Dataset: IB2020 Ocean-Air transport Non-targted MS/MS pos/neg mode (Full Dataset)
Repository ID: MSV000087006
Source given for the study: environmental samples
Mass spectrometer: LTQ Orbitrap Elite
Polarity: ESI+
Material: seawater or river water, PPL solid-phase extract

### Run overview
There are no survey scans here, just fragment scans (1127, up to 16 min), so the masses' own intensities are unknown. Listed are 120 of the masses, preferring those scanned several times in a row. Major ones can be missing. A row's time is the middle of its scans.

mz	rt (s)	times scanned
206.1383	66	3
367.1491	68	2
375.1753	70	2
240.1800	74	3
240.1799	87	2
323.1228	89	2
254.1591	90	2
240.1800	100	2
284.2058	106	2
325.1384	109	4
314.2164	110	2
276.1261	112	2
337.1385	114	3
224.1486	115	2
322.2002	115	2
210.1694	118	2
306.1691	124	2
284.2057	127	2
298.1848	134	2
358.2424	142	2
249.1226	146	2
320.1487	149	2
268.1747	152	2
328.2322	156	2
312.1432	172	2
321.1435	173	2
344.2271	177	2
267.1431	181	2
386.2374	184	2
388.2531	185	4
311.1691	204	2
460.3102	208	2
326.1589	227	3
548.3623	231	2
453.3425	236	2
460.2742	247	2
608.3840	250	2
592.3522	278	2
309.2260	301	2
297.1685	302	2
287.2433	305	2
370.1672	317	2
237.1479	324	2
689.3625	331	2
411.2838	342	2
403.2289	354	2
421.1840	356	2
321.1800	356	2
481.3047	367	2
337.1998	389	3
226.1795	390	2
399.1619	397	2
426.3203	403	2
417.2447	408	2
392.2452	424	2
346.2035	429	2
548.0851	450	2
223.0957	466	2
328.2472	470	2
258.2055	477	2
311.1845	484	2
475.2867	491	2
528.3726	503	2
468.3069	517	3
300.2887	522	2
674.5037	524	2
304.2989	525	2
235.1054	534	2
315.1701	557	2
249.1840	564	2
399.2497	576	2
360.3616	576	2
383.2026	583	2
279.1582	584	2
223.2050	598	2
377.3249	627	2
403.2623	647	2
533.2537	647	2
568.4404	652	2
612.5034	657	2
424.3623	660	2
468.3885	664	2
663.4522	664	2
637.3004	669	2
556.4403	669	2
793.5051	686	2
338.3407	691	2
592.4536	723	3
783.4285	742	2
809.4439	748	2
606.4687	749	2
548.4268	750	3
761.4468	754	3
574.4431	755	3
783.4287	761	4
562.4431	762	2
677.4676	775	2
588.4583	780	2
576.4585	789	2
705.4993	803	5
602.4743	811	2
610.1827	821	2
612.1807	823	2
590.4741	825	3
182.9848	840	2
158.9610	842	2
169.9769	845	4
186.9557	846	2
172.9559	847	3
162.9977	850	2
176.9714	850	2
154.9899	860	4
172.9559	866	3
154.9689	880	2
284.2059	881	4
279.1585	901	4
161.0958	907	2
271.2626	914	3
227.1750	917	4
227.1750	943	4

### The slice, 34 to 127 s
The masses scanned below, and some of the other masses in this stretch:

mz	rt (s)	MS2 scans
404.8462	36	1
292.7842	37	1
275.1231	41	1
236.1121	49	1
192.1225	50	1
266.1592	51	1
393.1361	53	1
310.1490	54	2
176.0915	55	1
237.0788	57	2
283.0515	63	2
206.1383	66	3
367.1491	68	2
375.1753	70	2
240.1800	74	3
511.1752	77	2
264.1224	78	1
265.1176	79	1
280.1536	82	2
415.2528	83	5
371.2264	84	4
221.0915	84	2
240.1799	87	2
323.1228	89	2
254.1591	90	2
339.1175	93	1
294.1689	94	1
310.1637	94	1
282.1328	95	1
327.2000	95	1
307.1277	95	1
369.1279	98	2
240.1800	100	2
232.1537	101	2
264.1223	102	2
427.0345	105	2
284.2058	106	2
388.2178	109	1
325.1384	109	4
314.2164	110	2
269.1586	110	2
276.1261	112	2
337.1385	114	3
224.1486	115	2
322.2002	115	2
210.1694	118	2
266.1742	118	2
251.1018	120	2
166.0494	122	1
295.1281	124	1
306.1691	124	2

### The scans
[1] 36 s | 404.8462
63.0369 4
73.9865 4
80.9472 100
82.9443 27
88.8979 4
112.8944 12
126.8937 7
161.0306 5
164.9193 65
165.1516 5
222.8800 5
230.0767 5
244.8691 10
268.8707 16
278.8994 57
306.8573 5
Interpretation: Likely inorganic or metal-containing ion.

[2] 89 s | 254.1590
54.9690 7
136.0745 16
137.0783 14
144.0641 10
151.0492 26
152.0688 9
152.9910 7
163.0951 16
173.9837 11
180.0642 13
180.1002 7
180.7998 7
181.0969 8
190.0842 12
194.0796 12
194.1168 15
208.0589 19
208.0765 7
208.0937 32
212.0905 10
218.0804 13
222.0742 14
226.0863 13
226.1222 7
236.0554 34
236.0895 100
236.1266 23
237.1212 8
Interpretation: Ion formula C10H24NO6+; adduct and structure open. This scan alone may not settle the call.

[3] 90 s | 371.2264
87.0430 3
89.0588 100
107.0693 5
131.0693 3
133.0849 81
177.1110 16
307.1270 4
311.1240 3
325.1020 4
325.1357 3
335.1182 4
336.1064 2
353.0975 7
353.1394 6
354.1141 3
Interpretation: Tentatively Octaethylene glycol, OCCOCCOCCOCCOCCOCCOCCOCCO (C16H34O9, [M+H]+). Likely class: Organooxygen compounds.
Chance of each structure for C16H34O9 [M+H]+:
Octaethylene glycol, OCCOCCOCCOCCOCCOCCOCCOCCO: 0.55
none of these: 0.45

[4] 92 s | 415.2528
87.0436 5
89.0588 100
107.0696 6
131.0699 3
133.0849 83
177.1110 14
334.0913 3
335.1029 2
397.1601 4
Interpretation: Tentatively Nonaethylene glycol, OCCOCCOCCOCCOCCOCCOCCOCCOCCO (C18H38O10, [M+H]+). Likely class: Organooxygen compounds.
Chance of each structure for C18H38O10 [M+H]+:
Nonaethylene glycol, OCCOCCOCCOCCOCCOCCOCCOCCOCCO: 0.59
none of these: 0.41

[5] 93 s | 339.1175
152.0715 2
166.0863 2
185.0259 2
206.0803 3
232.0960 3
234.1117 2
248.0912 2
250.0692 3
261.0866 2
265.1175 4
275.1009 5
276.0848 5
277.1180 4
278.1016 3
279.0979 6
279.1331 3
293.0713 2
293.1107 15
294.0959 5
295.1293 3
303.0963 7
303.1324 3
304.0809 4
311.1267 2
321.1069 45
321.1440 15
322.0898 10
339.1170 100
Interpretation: C15H19N2O7+; most likely C15H18N2O7 as [M+H]+. No structure assigned. This scan alone may not settle the call.

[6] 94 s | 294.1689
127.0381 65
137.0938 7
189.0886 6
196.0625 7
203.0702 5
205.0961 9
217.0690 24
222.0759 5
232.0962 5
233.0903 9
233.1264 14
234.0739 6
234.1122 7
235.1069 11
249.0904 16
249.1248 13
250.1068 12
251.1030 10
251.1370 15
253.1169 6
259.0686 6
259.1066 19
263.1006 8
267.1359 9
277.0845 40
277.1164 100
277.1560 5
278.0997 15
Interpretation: Likely metal adduct ion. This scan alone may not settle the call.

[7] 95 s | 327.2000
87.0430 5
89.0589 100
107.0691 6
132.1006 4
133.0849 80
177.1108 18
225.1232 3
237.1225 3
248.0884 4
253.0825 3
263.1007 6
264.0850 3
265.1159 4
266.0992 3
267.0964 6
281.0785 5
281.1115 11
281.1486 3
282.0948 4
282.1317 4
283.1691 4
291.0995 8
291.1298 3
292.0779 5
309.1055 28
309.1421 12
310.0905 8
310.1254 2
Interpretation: [M+H]+ of C14H30O8: heptaethylene glycol, OCCOCCOCCOCCOCCOCCOCCO. Likely class: Organooxygen compounds. This scan alone may not settle the call.
Chance of each structure for C14H30O8 [M+H]+:
heptaethylene glycol, OCCOCCOCCOCCOCCOCCOCCO: 0.92
none of these: 0.08

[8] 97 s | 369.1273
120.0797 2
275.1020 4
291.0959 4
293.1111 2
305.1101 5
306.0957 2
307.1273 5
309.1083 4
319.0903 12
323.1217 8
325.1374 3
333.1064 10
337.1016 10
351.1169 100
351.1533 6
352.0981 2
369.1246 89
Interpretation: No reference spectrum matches. Candidate ion formulas, none certain: C16H21N2O8+, score 0.82. If right, neutral C16H20N2O8, [M+H]+.

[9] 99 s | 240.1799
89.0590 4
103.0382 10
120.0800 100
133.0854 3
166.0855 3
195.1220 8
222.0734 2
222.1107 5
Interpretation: Ion formula C10H26NO5+; adduct and structure open. Likely class: Organooxygen compounds. This scan alone may not settle the call.

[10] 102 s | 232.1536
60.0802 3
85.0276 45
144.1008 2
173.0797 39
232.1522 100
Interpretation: Ion formula C11H22NO4+; adduct and structure open.

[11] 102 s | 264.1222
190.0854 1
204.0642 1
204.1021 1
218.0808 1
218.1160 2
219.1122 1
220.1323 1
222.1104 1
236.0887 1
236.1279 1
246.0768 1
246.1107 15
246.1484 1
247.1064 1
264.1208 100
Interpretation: C14H18NO4+; most likely C14H17NO4 as [M+H]+. No structure assigned.

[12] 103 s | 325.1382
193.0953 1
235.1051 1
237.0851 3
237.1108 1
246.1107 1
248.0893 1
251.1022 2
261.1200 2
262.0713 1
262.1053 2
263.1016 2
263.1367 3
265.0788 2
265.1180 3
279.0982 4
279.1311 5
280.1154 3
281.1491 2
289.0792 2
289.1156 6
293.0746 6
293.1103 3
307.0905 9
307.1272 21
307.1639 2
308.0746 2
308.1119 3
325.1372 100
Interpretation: C15H21N2O6+; most likely C15H20N2O6 as [M+H]+. No structure assigned.

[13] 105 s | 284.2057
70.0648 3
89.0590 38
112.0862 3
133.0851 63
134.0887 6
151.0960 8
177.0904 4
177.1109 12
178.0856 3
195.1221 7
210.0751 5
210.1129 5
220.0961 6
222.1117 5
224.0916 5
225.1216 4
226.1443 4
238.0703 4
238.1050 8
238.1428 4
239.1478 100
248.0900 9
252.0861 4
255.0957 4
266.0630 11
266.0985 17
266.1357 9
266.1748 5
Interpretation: C12H30NO6+; most likely C12H26O6 as [M+NH4]+. No structure assigned. Likely class: Organooxygen compounds.
Chance of each structure for C12H26O6 [M+NH4]+:
3,6,9,12,15-Pentaoxaheptadecan-1-ol, CCOCCOCCOCCOCCOCCO: 0.41
none of these: 0.59

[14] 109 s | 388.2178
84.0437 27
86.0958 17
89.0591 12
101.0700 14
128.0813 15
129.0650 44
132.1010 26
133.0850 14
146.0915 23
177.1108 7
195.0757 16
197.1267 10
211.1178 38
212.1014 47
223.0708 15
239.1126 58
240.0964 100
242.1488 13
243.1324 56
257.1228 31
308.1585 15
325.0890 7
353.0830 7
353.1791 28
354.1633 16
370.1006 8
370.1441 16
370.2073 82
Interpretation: C16H30N5O6+; most likely C16H29N5O6 as [M+H]+. No structure assigned.
Chance of each structure for C16H29N5O6 [M+H]+:
Gln-Gln-Leu, CC(C)CC(NC(=O)C(CCC(N)=O)NC(=O)C(N)CCC(N)=O)C(=O)O: 0.28
Gln-Gln-Ile, CCC(C)C(NC(=O)C(CCC(N)=O)NC(=O)C(N)CCC(N)=O)C(=O)O: 0.15
none of these: 0.57

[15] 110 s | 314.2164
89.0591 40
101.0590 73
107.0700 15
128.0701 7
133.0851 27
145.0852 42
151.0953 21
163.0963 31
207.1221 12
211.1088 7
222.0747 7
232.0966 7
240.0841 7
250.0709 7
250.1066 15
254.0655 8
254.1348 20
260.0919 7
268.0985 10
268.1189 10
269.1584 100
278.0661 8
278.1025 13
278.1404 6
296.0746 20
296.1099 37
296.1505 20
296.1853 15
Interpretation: C13H32NO7+; most likely C13H28O7 as [M+NH4]+. No structure assigned.

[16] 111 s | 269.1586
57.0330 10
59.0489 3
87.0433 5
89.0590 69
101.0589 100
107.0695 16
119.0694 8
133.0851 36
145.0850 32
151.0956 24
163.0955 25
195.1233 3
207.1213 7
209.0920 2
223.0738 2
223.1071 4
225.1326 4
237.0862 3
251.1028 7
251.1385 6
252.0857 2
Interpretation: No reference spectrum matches. Candidate ion formulas, none certain: C11H25O7+, score 0.77. If right, neutral C11H24O7, [M+H]+. Low-mass fragments fit 163.0955 C7H15O4+, 151.0956 C6H15O4+, 133.0851 C6H13O3+, 107.0695 C4H11O3+, 89.0590 C4H9O2+. Possible markers: 133.0851 (polyethylene glycol unit), 89.0590 (polyethylene glycol unit).

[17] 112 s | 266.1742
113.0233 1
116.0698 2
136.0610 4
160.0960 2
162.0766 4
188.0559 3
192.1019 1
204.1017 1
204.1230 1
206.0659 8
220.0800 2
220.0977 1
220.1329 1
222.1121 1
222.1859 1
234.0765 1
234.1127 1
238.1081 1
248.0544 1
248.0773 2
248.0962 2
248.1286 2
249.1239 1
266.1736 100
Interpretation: Tentative composition C15H24NO3+. This scan alone may not settle the call.

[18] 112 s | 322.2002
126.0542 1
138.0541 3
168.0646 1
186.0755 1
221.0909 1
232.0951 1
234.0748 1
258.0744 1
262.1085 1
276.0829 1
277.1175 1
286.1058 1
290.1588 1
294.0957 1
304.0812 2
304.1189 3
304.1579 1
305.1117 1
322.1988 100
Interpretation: Tentative composition C18H28NO4+. This scan alone may not settle the call.

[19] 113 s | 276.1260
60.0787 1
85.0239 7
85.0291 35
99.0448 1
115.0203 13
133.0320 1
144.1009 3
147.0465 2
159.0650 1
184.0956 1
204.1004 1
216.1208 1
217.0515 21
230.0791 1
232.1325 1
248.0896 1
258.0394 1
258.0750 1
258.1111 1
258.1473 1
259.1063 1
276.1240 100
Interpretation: Tentative composition C12H22NO4S+. This scan alone may not settle the call.

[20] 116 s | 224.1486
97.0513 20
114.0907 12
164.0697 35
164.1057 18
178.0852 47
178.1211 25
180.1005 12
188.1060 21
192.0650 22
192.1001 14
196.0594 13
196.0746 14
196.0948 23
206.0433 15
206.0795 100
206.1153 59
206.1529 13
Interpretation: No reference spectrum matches. No formula scored well.

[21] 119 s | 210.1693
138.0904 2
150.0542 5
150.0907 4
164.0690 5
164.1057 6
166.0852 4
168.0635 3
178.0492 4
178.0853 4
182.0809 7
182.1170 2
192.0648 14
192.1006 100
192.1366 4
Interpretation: Tentative composition C9H24NO4+. Another ion of the same compound would help confirm this.

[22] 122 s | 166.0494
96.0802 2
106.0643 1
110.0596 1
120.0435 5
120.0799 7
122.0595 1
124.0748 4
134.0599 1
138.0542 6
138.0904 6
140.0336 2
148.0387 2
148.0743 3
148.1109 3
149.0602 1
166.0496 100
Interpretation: Tentative composition C8H8NO3+.

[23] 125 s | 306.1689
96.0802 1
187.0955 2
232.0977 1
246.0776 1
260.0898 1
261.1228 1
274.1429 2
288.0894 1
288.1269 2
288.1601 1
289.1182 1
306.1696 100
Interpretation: Tentative composition C17H24NO4+. This scan alone may not settle the call.

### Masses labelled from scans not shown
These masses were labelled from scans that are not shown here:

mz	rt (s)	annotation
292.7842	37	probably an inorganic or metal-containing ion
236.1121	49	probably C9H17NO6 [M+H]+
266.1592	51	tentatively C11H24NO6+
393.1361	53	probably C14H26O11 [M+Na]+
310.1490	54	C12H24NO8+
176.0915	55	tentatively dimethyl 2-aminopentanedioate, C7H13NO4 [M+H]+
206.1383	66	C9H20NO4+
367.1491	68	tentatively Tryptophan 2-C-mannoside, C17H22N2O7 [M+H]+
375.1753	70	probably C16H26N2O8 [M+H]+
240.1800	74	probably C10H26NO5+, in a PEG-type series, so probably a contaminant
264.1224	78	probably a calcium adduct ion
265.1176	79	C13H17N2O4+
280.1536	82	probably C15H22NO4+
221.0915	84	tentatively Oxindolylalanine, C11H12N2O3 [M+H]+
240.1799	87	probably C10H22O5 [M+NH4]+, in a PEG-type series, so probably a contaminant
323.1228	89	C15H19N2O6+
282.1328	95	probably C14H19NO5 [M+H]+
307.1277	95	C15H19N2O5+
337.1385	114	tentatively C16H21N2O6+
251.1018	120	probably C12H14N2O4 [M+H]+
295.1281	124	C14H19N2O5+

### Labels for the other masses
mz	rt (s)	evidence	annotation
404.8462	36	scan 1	probably an inorganic or metal-containing ion
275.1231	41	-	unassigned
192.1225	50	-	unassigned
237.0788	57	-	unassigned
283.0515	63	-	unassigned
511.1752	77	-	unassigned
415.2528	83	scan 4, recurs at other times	tentatively Nonaethylene glycol, C18H38O10 [M+H]+, usually a lab contaminant (perhaps background, or a peak's tail)
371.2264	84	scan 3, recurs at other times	tentatively Octaethylene glycol, C16H34O9 [M+H]+, usually a lab contaminant (perhaps background, or a peak's tail)
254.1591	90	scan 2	probably C10H24NO6+
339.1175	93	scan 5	probably C15H18N2O7 [M+H]+
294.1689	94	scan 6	probably a metal adduct ion
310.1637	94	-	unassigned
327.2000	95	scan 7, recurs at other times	likely heptaethylene glycol, C14H30O8 [M+H]+, usually a lab contaminant (perhaps background, or a peak's tail)
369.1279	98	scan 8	unassigned
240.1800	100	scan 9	probably C10H26NO5+, in a PEG-type series, so probably a contaminant
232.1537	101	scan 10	C11H22NO4+
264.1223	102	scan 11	probably C14H17NO4 [M+H]+
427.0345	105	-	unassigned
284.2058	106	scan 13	probably C12H26O6 [M+NH4]+, in a PEG-type series, so probably a contaminant
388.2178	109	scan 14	probably C16H29N5O6 [M+H]+
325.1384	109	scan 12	probably C15H20N2O6 [M+H]+
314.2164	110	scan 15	probably C13H28O7 [M+NH4]+
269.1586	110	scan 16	unassigned
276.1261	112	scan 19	tentatively C12H22NO4S+
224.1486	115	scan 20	unassigned
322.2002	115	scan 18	tentatively C18H28NO4+
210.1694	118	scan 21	tentatively C9H24NO4+
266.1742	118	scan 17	tentatively C15H24NO3+
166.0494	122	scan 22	tentatively C8H8NO3+
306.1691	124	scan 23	tentatively C17H24NO4+